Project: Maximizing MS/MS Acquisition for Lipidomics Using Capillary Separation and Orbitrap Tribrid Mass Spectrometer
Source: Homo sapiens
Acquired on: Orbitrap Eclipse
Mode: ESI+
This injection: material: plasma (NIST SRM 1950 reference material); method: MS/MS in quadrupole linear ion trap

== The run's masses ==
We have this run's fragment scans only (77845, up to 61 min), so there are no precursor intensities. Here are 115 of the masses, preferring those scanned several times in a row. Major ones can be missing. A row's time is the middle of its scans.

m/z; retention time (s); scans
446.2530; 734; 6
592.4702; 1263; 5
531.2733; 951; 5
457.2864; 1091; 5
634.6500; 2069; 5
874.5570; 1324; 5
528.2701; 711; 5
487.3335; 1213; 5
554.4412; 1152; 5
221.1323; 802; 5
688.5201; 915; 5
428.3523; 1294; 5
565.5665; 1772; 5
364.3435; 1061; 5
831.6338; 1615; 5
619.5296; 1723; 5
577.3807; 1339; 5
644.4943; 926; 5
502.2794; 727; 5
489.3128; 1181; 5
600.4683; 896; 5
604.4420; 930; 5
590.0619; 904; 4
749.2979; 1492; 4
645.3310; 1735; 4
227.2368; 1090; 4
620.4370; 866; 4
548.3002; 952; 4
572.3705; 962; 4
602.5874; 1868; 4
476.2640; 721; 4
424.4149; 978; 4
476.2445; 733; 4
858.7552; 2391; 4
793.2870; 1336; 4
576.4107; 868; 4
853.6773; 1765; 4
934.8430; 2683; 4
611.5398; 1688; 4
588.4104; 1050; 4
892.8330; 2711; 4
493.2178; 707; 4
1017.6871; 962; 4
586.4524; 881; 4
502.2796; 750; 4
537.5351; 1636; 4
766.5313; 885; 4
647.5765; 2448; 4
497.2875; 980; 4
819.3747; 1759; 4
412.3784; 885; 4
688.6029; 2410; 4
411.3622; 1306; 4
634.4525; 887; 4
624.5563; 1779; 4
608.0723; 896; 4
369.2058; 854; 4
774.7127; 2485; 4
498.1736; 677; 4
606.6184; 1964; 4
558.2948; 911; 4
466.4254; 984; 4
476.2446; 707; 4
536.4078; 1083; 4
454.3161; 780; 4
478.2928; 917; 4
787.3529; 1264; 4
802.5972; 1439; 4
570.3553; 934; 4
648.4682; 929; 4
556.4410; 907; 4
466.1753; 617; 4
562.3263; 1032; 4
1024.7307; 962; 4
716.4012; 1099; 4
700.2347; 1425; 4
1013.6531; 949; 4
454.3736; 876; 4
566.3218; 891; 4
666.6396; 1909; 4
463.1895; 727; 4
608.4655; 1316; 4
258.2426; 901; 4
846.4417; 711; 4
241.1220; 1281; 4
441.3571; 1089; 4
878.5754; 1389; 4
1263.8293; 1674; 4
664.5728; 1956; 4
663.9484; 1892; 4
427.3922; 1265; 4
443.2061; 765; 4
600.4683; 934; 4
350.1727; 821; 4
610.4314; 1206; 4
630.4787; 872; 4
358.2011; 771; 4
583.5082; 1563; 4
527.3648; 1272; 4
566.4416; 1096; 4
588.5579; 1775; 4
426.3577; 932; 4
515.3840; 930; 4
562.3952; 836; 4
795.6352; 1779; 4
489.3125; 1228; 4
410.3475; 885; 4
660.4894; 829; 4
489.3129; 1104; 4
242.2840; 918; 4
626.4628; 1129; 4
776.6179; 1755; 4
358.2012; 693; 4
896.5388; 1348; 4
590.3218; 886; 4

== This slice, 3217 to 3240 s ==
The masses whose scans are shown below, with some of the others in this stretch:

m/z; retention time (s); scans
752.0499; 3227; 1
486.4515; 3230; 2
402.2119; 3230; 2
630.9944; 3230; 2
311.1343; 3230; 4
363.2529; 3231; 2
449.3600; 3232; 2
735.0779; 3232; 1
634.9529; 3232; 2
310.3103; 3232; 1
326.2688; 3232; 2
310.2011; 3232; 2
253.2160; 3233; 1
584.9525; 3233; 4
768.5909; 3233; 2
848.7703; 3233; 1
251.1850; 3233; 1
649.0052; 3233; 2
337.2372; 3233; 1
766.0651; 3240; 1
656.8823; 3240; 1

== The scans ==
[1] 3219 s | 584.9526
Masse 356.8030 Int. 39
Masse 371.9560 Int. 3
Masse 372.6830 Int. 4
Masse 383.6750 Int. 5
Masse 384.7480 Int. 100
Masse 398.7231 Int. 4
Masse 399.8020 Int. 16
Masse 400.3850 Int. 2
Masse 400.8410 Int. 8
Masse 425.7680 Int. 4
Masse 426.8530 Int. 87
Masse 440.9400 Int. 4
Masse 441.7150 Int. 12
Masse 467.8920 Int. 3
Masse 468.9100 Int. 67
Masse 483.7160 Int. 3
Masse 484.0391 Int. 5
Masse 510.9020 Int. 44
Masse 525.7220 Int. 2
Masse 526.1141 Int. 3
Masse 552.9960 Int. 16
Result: Reads as inorganic or metal-containing ion. Estimated probability 0.65.

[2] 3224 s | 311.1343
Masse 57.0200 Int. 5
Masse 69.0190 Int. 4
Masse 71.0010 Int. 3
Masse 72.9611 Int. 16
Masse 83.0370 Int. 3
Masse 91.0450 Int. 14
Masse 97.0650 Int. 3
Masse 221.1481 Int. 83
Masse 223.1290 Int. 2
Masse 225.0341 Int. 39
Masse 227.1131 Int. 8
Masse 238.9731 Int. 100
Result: Reads as siloxane background ion. A better scan would help confirm this. Estimated probability 0.93.

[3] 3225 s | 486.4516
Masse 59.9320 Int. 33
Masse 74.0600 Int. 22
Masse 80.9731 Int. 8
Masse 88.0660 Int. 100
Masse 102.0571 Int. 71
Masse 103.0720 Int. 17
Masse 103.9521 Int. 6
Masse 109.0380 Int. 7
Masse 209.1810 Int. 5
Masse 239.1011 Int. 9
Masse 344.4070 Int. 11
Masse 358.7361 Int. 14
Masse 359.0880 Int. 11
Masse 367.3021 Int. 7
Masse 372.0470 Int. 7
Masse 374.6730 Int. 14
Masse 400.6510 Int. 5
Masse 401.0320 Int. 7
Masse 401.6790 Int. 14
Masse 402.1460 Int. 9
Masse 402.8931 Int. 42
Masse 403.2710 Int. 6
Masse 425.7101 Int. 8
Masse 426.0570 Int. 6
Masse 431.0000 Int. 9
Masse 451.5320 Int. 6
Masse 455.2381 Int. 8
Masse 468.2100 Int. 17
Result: Ion formula probably C29H60NO4+. Much of the strong signal is not assigned to this ion.

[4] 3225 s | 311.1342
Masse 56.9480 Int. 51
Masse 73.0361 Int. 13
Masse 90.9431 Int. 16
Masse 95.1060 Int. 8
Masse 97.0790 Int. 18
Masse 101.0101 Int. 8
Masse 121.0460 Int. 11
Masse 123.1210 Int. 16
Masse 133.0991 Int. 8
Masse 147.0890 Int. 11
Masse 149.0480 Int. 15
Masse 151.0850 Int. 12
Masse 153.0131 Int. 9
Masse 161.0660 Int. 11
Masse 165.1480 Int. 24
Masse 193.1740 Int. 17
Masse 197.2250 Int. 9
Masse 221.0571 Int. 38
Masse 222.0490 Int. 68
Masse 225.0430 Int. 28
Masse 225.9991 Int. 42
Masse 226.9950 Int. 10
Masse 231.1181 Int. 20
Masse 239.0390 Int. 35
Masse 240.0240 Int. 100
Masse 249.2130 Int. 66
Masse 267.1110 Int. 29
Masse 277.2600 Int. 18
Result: Reads as siloxane background ion. A better scan would help confirm this. Estimated probability 0.93.

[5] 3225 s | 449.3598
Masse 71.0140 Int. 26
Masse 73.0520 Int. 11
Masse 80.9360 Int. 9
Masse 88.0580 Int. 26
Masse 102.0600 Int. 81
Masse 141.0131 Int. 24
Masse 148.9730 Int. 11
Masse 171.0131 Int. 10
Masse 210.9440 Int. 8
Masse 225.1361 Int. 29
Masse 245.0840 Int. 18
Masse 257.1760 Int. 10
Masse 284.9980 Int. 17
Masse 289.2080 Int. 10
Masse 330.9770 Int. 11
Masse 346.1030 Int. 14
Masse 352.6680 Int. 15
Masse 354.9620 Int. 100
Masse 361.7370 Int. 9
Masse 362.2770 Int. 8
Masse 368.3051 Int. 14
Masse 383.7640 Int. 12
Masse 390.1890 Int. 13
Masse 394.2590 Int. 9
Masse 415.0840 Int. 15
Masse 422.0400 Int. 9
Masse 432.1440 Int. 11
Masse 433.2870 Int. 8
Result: Ion formula probably C26H50NaO4+. This ion alone may not settle the call. Much of the strong signal is not assigned to this ion.

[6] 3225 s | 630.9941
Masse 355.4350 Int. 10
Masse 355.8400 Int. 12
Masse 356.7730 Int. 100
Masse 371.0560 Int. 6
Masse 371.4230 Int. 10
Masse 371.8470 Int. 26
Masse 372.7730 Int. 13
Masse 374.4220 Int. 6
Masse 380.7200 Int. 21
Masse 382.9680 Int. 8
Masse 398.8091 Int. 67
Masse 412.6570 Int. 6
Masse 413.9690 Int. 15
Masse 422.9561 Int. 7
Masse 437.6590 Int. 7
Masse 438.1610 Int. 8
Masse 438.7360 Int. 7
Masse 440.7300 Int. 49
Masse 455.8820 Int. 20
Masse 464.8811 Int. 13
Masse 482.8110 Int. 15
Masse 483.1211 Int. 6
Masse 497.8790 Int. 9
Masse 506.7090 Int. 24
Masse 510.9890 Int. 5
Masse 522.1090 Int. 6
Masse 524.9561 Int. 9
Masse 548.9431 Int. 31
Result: Reads as inorganic or metal-containing ion. Estimated probability 0.65.

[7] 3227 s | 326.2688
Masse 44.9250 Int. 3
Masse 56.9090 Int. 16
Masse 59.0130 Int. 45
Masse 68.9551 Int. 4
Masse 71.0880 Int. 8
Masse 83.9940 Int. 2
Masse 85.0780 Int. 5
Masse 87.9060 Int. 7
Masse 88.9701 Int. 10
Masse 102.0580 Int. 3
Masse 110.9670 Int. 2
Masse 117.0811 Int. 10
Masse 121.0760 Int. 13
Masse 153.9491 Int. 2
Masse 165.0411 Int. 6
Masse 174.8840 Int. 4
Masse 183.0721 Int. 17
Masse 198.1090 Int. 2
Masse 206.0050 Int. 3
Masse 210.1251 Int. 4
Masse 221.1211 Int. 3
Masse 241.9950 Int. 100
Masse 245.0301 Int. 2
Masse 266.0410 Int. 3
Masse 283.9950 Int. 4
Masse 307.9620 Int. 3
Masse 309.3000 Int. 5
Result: No confident match or formula.

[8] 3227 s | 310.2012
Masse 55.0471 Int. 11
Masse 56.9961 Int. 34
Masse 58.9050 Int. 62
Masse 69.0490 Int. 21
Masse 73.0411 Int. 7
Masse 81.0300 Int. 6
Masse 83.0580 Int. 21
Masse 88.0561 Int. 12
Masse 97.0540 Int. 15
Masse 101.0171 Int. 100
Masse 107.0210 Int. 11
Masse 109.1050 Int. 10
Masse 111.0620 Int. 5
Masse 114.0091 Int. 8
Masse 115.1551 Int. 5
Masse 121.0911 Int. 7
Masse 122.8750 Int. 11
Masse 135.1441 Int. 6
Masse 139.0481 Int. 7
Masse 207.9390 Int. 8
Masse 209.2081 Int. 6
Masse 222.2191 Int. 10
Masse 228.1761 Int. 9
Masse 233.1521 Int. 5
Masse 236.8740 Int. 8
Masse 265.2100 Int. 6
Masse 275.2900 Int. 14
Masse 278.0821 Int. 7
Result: Ion formula probably C17H28NO4+. A better scan would help confirm this. Much of the strong signal is not assigned to this ion.

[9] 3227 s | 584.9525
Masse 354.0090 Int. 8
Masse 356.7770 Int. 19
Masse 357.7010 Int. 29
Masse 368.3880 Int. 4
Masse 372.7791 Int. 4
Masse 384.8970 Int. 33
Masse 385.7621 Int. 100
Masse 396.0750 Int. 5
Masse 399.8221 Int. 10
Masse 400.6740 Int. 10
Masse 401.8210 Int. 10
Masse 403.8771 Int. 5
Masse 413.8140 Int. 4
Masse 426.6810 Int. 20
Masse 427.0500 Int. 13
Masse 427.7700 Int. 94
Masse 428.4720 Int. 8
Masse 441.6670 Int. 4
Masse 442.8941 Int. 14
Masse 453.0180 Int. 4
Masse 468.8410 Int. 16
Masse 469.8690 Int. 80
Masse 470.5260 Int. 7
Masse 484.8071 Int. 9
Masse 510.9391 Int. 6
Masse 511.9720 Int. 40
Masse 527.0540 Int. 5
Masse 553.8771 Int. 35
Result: Reads as inorganic or metal-containing ion. Estimated probability 0.65.

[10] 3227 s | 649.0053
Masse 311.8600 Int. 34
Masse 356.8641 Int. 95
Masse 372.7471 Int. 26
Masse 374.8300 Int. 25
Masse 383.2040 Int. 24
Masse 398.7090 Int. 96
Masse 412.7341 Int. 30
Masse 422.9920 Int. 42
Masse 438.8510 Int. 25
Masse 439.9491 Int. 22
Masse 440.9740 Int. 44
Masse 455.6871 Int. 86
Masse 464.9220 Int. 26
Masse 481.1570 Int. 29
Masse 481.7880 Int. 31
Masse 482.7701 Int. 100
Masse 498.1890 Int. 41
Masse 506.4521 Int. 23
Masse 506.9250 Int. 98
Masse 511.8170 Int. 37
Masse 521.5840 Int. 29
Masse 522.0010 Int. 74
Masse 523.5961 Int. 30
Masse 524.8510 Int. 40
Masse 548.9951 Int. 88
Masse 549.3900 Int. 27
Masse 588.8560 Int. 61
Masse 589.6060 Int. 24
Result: Reads as inorganic or metal-containing ion. Estimated probability 0.65.

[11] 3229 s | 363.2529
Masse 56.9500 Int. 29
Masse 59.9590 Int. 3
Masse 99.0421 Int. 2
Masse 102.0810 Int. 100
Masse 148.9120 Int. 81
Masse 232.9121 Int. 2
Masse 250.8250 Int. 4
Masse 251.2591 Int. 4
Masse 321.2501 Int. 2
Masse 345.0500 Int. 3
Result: Ion formula probably C22H35O4+. A better scan would help confirm this. Much of the strong signal is not assigned to this ion.

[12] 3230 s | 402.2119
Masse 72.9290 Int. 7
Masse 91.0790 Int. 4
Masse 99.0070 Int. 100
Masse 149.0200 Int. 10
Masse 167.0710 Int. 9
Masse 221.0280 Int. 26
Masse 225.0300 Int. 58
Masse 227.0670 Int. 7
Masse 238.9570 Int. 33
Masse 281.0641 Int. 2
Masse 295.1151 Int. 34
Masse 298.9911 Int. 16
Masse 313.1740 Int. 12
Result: Reads as siloxane background ion. A better scan would help confirm this. Estimated probability 0.93.

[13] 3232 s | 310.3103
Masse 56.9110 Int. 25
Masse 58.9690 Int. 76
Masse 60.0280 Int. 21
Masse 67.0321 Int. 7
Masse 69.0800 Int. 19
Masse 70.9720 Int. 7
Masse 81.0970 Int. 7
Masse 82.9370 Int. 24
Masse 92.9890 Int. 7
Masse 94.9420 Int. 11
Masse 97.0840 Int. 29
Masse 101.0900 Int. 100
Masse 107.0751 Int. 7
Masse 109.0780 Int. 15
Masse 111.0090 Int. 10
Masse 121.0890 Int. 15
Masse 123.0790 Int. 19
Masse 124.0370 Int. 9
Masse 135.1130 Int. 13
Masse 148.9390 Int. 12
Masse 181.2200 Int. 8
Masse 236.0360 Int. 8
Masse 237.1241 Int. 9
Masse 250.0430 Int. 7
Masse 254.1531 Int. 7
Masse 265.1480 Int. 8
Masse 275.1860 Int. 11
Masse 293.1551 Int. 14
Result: No confident match or formula.

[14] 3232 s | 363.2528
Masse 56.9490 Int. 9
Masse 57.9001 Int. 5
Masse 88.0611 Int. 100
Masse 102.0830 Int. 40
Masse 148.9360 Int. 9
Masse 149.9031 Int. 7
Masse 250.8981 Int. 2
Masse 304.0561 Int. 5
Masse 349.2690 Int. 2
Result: Ion formula C22H35O4+; adduct and structure open. A better scan would help confirm this. Much of the strong signal is not assigned to this ion.

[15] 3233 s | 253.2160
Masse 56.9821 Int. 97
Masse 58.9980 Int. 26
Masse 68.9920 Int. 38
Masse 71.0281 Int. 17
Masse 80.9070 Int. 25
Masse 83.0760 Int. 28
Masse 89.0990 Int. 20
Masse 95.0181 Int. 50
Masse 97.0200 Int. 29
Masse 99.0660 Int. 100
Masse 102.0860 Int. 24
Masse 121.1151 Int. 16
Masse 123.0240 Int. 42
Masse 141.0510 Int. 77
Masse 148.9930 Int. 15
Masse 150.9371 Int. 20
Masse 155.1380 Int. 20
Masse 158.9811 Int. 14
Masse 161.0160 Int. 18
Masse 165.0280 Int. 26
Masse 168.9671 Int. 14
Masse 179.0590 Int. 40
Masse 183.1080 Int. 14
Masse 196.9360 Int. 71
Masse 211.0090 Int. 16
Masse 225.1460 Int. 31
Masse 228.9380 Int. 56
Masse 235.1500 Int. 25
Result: Unknown.

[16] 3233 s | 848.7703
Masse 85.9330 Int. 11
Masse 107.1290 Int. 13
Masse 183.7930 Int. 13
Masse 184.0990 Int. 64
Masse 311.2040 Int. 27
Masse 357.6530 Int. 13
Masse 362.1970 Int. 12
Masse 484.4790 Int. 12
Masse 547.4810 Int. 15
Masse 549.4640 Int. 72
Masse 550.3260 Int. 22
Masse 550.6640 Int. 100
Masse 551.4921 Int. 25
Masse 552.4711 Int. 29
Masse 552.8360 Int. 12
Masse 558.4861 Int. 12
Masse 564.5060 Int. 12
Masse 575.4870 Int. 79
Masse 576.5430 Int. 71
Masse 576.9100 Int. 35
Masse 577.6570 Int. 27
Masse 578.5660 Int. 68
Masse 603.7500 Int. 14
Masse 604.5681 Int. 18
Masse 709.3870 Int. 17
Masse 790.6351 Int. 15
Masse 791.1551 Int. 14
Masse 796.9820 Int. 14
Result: Ion formula probably C53H102NO6+.

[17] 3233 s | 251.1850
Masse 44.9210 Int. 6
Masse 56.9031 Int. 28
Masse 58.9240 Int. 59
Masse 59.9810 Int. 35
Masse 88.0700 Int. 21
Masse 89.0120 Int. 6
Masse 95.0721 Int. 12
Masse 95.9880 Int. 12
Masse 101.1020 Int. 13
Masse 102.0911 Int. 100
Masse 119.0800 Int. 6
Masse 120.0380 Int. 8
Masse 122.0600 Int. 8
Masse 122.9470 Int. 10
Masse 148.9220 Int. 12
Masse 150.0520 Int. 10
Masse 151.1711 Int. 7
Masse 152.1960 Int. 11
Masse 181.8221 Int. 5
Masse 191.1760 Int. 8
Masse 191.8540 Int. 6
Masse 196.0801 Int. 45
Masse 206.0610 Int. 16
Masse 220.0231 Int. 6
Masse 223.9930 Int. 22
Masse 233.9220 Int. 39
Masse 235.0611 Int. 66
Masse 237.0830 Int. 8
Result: Ion formula probably C12H27O5+. This ion alone may not settle the call. Much of the strong signal is not assigned to this ion.

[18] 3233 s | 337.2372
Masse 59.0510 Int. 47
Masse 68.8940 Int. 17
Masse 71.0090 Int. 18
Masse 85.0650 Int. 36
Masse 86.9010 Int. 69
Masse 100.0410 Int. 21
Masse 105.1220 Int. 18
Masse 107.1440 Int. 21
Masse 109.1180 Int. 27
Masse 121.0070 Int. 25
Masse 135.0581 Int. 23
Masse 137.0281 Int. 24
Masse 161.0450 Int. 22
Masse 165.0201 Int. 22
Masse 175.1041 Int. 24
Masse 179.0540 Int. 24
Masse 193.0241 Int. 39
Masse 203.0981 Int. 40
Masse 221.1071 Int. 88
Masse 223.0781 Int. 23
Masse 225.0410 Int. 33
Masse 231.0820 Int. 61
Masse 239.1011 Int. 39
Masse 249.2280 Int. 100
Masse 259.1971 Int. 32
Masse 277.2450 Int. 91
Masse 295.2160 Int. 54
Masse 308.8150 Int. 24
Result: Ion formula probably C20H33O4+. Much of the strong signal is not assigned to this ion.

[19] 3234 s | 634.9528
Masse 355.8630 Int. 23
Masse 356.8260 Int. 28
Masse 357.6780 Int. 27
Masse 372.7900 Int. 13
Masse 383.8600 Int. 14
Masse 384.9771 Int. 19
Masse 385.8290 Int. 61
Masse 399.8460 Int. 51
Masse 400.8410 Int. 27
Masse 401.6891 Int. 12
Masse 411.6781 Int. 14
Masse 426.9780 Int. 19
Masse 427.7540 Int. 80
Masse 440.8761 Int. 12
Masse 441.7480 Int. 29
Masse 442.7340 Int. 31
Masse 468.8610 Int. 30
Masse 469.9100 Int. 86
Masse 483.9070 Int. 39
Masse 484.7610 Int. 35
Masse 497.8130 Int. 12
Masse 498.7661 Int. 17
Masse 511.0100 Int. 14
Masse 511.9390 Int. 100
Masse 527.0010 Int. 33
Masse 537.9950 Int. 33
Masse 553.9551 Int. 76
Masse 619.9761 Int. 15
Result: Reads as inorganic or metal-containing ion. Estimated probability 0.65.

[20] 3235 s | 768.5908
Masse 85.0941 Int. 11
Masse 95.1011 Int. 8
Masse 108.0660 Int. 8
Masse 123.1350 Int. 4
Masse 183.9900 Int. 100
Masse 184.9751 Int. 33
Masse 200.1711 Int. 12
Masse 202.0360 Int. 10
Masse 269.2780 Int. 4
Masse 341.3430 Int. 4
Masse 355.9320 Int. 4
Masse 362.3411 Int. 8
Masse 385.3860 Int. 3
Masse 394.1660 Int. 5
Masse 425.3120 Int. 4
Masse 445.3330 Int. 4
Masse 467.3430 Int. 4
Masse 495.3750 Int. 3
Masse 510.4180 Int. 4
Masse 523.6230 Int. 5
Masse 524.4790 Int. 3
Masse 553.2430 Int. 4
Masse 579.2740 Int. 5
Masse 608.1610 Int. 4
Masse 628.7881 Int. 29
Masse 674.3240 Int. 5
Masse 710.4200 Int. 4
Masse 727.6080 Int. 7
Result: Ion formula probably C44H83NO7P+. Much of the strong signal is not assigned to this ion.

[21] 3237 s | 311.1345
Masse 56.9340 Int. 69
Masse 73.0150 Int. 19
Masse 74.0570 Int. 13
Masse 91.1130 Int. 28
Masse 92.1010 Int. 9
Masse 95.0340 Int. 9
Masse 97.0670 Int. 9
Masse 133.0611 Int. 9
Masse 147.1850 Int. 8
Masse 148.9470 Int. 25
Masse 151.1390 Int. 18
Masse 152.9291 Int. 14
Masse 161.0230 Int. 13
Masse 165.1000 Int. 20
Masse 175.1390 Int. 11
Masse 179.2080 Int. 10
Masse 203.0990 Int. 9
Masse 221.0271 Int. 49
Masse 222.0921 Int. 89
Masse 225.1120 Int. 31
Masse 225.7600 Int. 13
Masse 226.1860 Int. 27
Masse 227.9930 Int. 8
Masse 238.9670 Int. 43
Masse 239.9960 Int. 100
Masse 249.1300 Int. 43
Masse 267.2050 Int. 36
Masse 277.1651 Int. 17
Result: Reads as siloxane background ion. A better scan would help confirm this. Estimated probability 0.93.

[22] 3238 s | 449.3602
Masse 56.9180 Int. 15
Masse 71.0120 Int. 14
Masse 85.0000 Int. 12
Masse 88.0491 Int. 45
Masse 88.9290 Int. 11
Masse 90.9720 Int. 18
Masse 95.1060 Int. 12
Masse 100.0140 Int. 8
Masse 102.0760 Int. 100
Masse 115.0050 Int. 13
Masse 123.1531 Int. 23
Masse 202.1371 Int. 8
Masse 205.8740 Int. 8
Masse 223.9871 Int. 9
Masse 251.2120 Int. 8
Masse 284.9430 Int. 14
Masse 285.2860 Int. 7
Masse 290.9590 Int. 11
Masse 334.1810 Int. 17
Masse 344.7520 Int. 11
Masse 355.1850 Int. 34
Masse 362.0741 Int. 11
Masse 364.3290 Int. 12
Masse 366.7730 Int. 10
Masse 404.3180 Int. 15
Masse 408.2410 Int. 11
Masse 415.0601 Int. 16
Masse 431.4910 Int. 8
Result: Ion formula probably C26H50NaO4+. This ion alone may not settle the call. Much of the strong signal is not assigned to this ion.

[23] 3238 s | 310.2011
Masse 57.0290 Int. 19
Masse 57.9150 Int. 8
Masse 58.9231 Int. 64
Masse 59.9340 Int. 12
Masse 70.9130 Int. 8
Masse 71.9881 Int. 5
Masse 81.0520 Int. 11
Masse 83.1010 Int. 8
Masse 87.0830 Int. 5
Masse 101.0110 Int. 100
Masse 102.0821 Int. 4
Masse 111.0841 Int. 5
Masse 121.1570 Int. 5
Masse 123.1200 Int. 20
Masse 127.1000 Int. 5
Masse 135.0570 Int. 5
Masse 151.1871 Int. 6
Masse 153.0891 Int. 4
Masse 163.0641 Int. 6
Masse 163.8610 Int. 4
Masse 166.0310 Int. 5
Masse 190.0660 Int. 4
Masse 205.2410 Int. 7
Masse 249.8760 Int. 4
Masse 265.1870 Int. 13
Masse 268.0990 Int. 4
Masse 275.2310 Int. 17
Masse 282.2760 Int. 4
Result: Ion formula probably C17H28NO4+. Much of the strong signal is not assigned to this ion.

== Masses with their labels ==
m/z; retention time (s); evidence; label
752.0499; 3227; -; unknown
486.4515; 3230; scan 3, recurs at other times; tentatively C29H60NO4+ (the spectrum may be mixed) (perhaps background, or a peak's tail)
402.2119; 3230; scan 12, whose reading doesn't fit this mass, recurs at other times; unknown (perhaps background, or a peak's tail)
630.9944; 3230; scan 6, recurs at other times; probably an inorganic or metal-containing ion (perhaps background, or a peak's tail)
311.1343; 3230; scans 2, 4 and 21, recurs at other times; probably a siloxane background ion (perhaps background, or a peak's tail)
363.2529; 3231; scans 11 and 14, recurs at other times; tentatively C22H35O4+ (the spectrum may be mixed) (perhaps background, or a peak's tail)
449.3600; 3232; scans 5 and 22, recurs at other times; tentatively C26H50NaO4+ (the spectrum may be mixed) (perhaps background, or a peak's tail)
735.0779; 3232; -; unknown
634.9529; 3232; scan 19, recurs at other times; probably an inorganic or metal-containing ion (perhaps background, or a peak's tail)
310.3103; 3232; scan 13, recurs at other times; unknown (perhaps background, or a peak's tail)
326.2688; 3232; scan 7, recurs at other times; unknown (perhaps background, or a peak's tail)
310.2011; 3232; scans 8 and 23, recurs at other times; tentatively C17H28NO4+ (the spectrum may be mixed) (perhaps background, or a peak's tail)
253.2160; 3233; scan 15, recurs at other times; unknown (perhaps background, or a peak's tail)
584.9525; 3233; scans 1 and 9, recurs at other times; probably an inorganic or metal-containing ion (perhaps background, or a peak's tail)
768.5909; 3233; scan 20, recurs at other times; tentatively C44H83NO7P+ (the spectrum may be mixed) (perhaps background, or a peak's tail)
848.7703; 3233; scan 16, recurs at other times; tentatively C53H102NO6+ (perhaps background, or a peak's tail)
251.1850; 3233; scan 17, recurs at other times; tentatively C12H27O5+ (the spectrum may be mixed) (perhaps background, or a peak's tail)
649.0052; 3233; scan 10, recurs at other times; probably an inorganic or metal-containing ion (perhaps background, or a peak's tail)
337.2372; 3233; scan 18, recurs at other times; tentatively C20H33O4+ (the spectrum may be mixed) (perhaps background, or a peak's tail)
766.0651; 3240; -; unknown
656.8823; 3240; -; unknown